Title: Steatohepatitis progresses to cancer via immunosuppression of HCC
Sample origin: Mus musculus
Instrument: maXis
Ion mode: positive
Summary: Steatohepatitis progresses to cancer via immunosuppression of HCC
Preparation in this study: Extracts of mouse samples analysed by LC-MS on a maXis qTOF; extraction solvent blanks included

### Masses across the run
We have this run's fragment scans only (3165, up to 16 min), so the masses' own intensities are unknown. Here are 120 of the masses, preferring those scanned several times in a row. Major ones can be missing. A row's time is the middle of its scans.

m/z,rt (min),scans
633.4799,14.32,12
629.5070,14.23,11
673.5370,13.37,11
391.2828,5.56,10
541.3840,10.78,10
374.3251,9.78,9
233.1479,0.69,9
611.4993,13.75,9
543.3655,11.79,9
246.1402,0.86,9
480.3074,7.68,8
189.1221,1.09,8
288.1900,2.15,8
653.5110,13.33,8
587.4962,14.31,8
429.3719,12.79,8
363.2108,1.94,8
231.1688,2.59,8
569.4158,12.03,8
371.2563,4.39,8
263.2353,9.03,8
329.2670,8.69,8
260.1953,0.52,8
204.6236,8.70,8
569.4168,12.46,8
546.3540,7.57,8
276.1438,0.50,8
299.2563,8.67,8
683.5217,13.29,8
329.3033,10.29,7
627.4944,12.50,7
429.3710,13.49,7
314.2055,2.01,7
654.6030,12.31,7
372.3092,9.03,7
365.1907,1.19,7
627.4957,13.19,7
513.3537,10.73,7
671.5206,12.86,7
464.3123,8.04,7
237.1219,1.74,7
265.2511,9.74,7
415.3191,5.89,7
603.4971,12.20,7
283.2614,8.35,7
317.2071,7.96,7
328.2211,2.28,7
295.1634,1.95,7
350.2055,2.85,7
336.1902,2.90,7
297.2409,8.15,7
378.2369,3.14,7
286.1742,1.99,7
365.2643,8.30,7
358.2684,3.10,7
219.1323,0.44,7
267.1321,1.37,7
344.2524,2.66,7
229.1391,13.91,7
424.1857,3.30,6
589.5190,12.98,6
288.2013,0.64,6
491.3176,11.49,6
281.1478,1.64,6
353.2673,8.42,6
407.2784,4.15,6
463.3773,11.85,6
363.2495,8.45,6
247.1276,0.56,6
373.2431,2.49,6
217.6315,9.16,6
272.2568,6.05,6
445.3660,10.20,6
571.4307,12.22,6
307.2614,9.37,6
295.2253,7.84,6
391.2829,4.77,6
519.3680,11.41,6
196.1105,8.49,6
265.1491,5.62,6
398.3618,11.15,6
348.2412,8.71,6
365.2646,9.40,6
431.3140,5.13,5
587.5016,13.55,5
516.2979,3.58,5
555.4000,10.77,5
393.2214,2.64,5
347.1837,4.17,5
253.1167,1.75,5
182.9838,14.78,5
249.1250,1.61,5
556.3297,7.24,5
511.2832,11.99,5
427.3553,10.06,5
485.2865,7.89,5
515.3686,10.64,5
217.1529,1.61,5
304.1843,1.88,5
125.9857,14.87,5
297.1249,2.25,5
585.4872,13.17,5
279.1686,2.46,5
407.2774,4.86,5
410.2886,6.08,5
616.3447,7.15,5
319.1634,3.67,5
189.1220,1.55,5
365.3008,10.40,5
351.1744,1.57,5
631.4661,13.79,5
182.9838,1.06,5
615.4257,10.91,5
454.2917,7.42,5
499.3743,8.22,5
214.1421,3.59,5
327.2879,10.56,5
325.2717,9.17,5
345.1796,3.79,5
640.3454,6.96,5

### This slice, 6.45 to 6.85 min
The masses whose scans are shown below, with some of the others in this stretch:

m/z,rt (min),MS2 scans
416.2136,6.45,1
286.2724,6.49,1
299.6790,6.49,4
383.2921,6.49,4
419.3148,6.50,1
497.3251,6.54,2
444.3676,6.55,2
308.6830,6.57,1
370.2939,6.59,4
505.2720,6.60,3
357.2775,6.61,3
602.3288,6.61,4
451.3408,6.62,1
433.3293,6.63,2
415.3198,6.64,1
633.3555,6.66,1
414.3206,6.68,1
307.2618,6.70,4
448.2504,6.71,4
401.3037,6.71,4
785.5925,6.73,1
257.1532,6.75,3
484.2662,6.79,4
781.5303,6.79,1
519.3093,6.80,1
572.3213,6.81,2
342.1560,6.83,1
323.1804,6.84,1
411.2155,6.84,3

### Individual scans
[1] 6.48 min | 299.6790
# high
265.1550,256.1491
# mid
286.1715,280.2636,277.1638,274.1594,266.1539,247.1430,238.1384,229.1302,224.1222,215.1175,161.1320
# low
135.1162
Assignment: Unknown.

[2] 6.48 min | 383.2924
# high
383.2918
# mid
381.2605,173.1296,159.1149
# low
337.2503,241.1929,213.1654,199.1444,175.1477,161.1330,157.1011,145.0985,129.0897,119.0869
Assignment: Precursor loses C2H6O to 337.2503. Low-mass fragments fit 161.1330 C12H17+, 157.1011 C12H13+.

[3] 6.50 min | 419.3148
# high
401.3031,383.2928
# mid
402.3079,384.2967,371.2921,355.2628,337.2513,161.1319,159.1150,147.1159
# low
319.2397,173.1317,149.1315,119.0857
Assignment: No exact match. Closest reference: Muricholic acid, CC(CCC(=O)O)C1CCC2C3C(O)C(O)C4CC(O)CCC4(C)C3CCC12C ([M+H-H2O]+ 391.2843), shifted by +28.0313 (+C2H4). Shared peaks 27, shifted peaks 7. That gives C26H43O4+. The link is tentative.
Peak formulas, by exact mass:
m/z 119.0857 C9H11+
m/z 147.1159 C11H15+
m/z 149.1315 C11H17+
m/z 159.1150 C12H15+
m/z 161.1319 C12H17+
m/z 173.1317 C13H17+
m/z 319.2397 C24H31+
m/z 337.2513 C24H33O+
m/z 355.2628 C24H35O2+
m/z 383.2928 C26H39O2+ (2 H2O lost)
m/z 401.3031 C26H41O3+ (H2O lost)

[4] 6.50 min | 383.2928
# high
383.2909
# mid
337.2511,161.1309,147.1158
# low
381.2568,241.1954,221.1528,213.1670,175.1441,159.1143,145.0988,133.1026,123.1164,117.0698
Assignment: Ion formula C26H39O2+; adduct and structure open.
Peak formulas, by exact mass:
m/z 117.0698 C9H9+
m/z 123.1164 C9H15+
m/z 147.1158 C11H15+
m/z 161.1309 C12H17+
m/z 221.1528 C14H21O2+ (C12H18 lost)
m/z 241.1954 C18H25+ (C8H14O2 lost)
m/z 337.2511 C24H33O+ (C2H6O lost)
m/z 383.2909 precursor

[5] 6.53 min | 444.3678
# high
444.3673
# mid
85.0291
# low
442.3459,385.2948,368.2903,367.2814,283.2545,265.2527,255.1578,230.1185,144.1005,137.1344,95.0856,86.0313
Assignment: CAR 18:0;O, C25H49NO5, [M+H]+; acylcarnitine by its class-specific fragments. Only the carbons, unsaturation and extra oxygens of the chain are known.
Peak formulas, by exact mass:
m/z 85.0291 C4H5O2+
m/z 95.0856 C7H11+
m/z 144.1005 C7H14NO2+
m/z 265.2527 C18H33O+ (C7H17NO4 lost)
m/z 367.2814 C22H39O4+
m/z 385.2948 C22H41O5+ (C3H9N lost)
m/z 444.3673 precursor

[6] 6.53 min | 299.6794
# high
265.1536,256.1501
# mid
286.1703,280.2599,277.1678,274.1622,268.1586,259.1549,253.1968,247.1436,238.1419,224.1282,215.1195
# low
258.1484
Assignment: Not annotated.

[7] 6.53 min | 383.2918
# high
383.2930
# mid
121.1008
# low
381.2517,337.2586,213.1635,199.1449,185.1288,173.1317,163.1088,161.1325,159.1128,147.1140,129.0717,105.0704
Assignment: Tentative composition C26H39O2+.

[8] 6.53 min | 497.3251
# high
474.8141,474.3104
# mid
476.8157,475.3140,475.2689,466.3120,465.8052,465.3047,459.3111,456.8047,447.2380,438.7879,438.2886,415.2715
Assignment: No confident match or formula.

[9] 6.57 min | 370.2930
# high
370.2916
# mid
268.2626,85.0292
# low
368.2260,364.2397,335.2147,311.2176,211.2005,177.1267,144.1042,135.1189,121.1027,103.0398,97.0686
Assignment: Ion formula C21H40NO4+; adduct and structure open.
Peak formulas, by exact mass:
m/z 85.0292 C4H5O2+
m/z 177.1267 C12H17O+
m/z 268.2626 C17H34NO+ (C4H6O3 lost)
m/z 370.2916 precursor

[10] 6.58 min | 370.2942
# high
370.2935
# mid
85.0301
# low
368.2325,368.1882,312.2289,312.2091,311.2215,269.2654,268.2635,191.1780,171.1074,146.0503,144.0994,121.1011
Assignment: Ion formula C21H40NO4+; adduct and structure open.

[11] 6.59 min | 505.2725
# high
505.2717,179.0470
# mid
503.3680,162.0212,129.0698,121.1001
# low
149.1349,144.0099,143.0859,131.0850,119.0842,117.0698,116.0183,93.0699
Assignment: Low-mass fragments fit 143.0859 C11H11+, 131.0850 C10H11+, 129.0698 C10H9+, 117.0698 C9H9+, 93.0699 C7H9+.

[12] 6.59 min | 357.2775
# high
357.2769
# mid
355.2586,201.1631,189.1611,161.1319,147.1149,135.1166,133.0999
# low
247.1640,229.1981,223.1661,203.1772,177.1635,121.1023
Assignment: Tentative composition C24H37O2+. This scan alone may not settle the call.

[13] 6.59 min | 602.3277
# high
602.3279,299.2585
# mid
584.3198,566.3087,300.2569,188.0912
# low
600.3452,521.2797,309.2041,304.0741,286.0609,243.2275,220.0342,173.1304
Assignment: Precursor loses H2O to 584.3198, 2 H2O to 566.3087.

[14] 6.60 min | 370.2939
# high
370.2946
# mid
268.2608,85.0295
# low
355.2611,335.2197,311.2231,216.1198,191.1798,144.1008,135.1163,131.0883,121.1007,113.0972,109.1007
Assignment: CAR 14:1, C21H39NO4, [M+H]+; acylcarnitine by its class-specific fragments.
Peak formulas, by exact mass:
m/z 109.1007 C8H13+
m/z 121.1007 C9H13+
m/z 135.1163 C10H15+
m/z 144.1008 C7H14NO2+
m/z 191.1798 C14H23+ (C7H17NO4 lost)
m/z 268.2608 C17H34NO+ (C4H6O3 lost)
m/z 370.2946 precursor

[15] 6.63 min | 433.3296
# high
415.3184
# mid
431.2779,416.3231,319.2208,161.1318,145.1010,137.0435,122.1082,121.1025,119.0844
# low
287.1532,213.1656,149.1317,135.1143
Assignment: Ion formula C27H45O4+; adduct and structure open.
Peak formulas, by exact mass:
m/z 119.0844 C9H11+
m/z 145.1010 C11H13+
m/z 149.1317 C11H17+
m/z 161.1318 C12H17+
m/z 415.3184 C27H43O3+ (H2O lost)

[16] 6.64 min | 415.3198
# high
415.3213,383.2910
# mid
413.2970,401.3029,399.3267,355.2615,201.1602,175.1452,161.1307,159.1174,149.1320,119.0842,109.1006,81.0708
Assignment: Tentative composition C27H43O3+.
Peak formulas, by exact mass:
m/z 109.1006 C8H13+
m/z 119.0842 C9H11+
m/z 149.1320 C11H17+
m/z 159.1174 C12H15+
m/z 161.1307 C12H17+
m/z 355.2615 C24H35O2+ (C3H8O lost)
m/z 383.2910 C26H39O2+ (CH4O lost)
m/z 401.3029 C26H41O3+ (CH2 lost)
m/z 415.3213 precursor

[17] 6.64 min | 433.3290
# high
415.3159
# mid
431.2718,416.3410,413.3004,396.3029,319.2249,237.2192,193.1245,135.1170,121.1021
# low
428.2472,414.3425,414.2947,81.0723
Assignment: Ion formula C27H45O4+; adduct and structure open.
Peak formulas, by exact mass:
m/z 135.1170 C10H15+
m/z 237.2192 C16H29O+ (C11H16O3 lost)
m/z 319.2249 C20H31O3+ (C7H14O lost)
m/z 396.3029 C27H40O2+•
m/z 415.3159 C27H43O3+ (H2O lost)

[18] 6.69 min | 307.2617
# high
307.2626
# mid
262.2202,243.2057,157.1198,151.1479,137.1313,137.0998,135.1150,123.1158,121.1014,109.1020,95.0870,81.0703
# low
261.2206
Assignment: Ion formula C20H35O2+; adduct and structure open.

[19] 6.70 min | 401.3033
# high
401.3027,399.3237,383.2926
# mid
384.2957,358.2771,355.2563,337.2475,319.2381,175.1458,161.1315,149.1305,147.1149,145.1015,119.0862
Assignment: Tentative composition C26H41O3+. This scan alone may not settle the call.

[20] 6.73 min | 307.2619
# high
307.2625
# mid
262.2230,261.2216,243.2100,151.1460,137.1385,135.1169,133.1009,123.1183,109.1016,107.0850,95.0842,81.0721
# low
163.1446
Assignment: Ion formula C20H35O2+; adduct and structure open. This scan alone may not settle the call.

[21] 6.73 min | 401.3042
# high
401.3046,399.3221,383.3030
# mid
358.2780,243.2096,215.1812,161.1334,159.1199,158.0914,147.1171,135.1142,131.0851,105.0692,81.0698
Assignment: Tentative composition C26H41O3+. Much of the strong signal is not assigned to this ion.

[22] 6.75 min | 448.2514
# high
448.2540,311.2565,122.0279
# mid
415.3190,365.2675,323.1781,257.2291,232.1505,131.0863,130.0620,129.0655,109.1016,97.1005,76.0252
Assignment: Low-mass fragments fit 109.1016 C8H13+, 97.1005 C7H13+.

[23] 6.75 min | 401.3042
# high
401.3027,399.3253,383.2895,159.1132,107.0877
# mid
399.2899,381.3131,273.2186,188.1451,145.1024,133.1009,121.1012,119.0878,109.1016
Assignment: Ion formula C26H41O3+; adduct and structure open.

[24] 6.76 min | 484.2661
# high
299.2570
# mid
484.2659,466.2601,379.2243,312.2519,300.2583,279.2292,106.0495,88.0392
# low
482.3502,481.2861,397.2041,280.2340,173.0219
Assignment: Tentatively the lipid LPS 15:0 (C21H42NO9P, [M+H]+).
Peak formulas, by exact mass:
m/z 88.0392 C3H6NO2+
m/z 106.0495 C3H8NO3+
m/z 279.2292 C18H31O2+
m/z 299.2570 C18H35O3+ (C3H8NO6P lost)
m/z 312.2519 C18H34NO3+ (C3H9O6P lost)
m/z 379.2243 C18H36O6P+ (C3H7NO3 lost)
m/z 484.2659 precursor

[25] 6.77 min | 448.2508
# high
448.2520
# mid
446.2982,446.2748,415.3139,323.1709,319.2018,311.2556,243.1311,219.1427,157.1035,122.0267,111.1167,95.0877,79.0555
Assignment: Low-mass fragments fit 111.1167 C8H15+.

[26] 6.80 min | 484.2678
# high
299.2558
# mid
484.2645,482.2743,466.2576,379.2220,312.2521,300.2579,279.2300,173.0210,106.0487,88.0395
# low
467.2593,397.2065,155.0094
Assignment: Tentatively the lipid LPS 15:0 (C21H42NO9P, [M+H]+).
Peak formulas, by exact mass:
m/z 88.0395 C3H6NO2+
m/z 106.0487 C3H8NO3+
m/z 155.0094 C3H8O5P+
m/z 173.0210 C3H10O6P+
m/z 279.2300 C18H31O2+
m/z 299.2558 C18H35O3+ (C3H8NO6P lost)
m/z 312.2521 C18H34NO3+ (C3H9O6P lost)
m/z 379.2220 C18H36O6P+ (C3H7NO3 lost)
m/z 466.2576 C21H41NO8P+ (H2O lost)
m/z 484.2645 precursor

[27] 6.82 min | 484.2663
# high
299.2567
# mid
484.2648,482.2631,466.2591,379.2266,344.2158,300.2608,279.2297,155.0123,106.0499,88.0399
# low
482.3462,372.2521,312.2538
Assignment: Tentatively the lipid LPS 15:0 (C21H42NO9P, [M+H]+).
Peak formulas, by exact mass:
m/z 88.0399 C3H6NO2+
m/z 106.0499 C3H8NO3+
m/z 279.2297 C18H31O2+
m/z 299.2567 C18H35O3+ (C3H8NO6P lost)
m/z 312.2538 C18H34NO3+ (C3H9O6P lost)
m/z 344.2158 C14H35NO6P+ (C7H8O3 lost)
m/z 372.2521 C16H39NO6P+ (C5H4O3 lost)
m/z 484.2648 precursor

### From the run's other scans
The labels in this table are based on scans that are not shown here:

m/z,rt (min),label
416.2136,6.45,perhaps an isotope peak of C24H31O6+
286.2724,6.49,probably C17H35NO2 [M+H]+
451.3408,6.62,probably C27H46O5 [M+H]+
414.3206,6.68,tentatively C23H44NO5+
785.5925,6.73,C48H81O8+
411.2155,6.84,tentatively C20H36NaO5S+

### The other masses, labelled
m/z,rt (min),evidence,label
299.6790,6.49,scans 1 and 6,not assigned
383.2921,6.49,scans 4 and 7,C26H39O2+
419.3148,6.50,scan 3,C26H43O4+
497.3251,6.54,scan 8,not assigned
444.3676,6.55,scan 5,"CAR 18:0;O, C25H49NO5 [M+H]+"
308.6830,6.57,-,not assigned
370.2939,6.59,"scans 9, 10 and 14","CAR 14:1, C21H39NO4 [M+H]+"
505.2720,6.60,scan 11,not assigned
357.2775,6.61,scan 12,tentatively C24H37O2+
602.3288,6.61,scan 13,not assigned
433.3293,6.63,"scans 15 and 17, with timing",probably [M+H-H2O]+ of the molecule that gives 451.3408 (C27H46O5)
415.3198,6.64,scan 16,tentatively C27H43O3+
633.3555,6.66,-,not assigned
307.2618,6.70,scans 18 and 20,probably C20H35O2+
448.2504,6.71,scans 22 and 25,not assigned
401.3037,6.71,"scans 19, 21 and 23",tentatively C26H41O3+
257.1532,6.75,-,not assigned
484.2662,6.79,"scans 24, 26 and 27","tentatively LPS 15:0, C21H42NO9P [M+H]+"
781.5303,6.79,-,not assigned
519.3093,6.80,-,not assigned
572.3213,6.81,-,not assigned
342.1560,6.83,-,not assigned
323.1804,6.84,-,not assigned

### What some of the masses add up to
- At 6.62 min, 2 masses probably come from one molecule, C27H46O5: 451.3408 [M+H]+ and 433.3293 [M+H-H2O]+.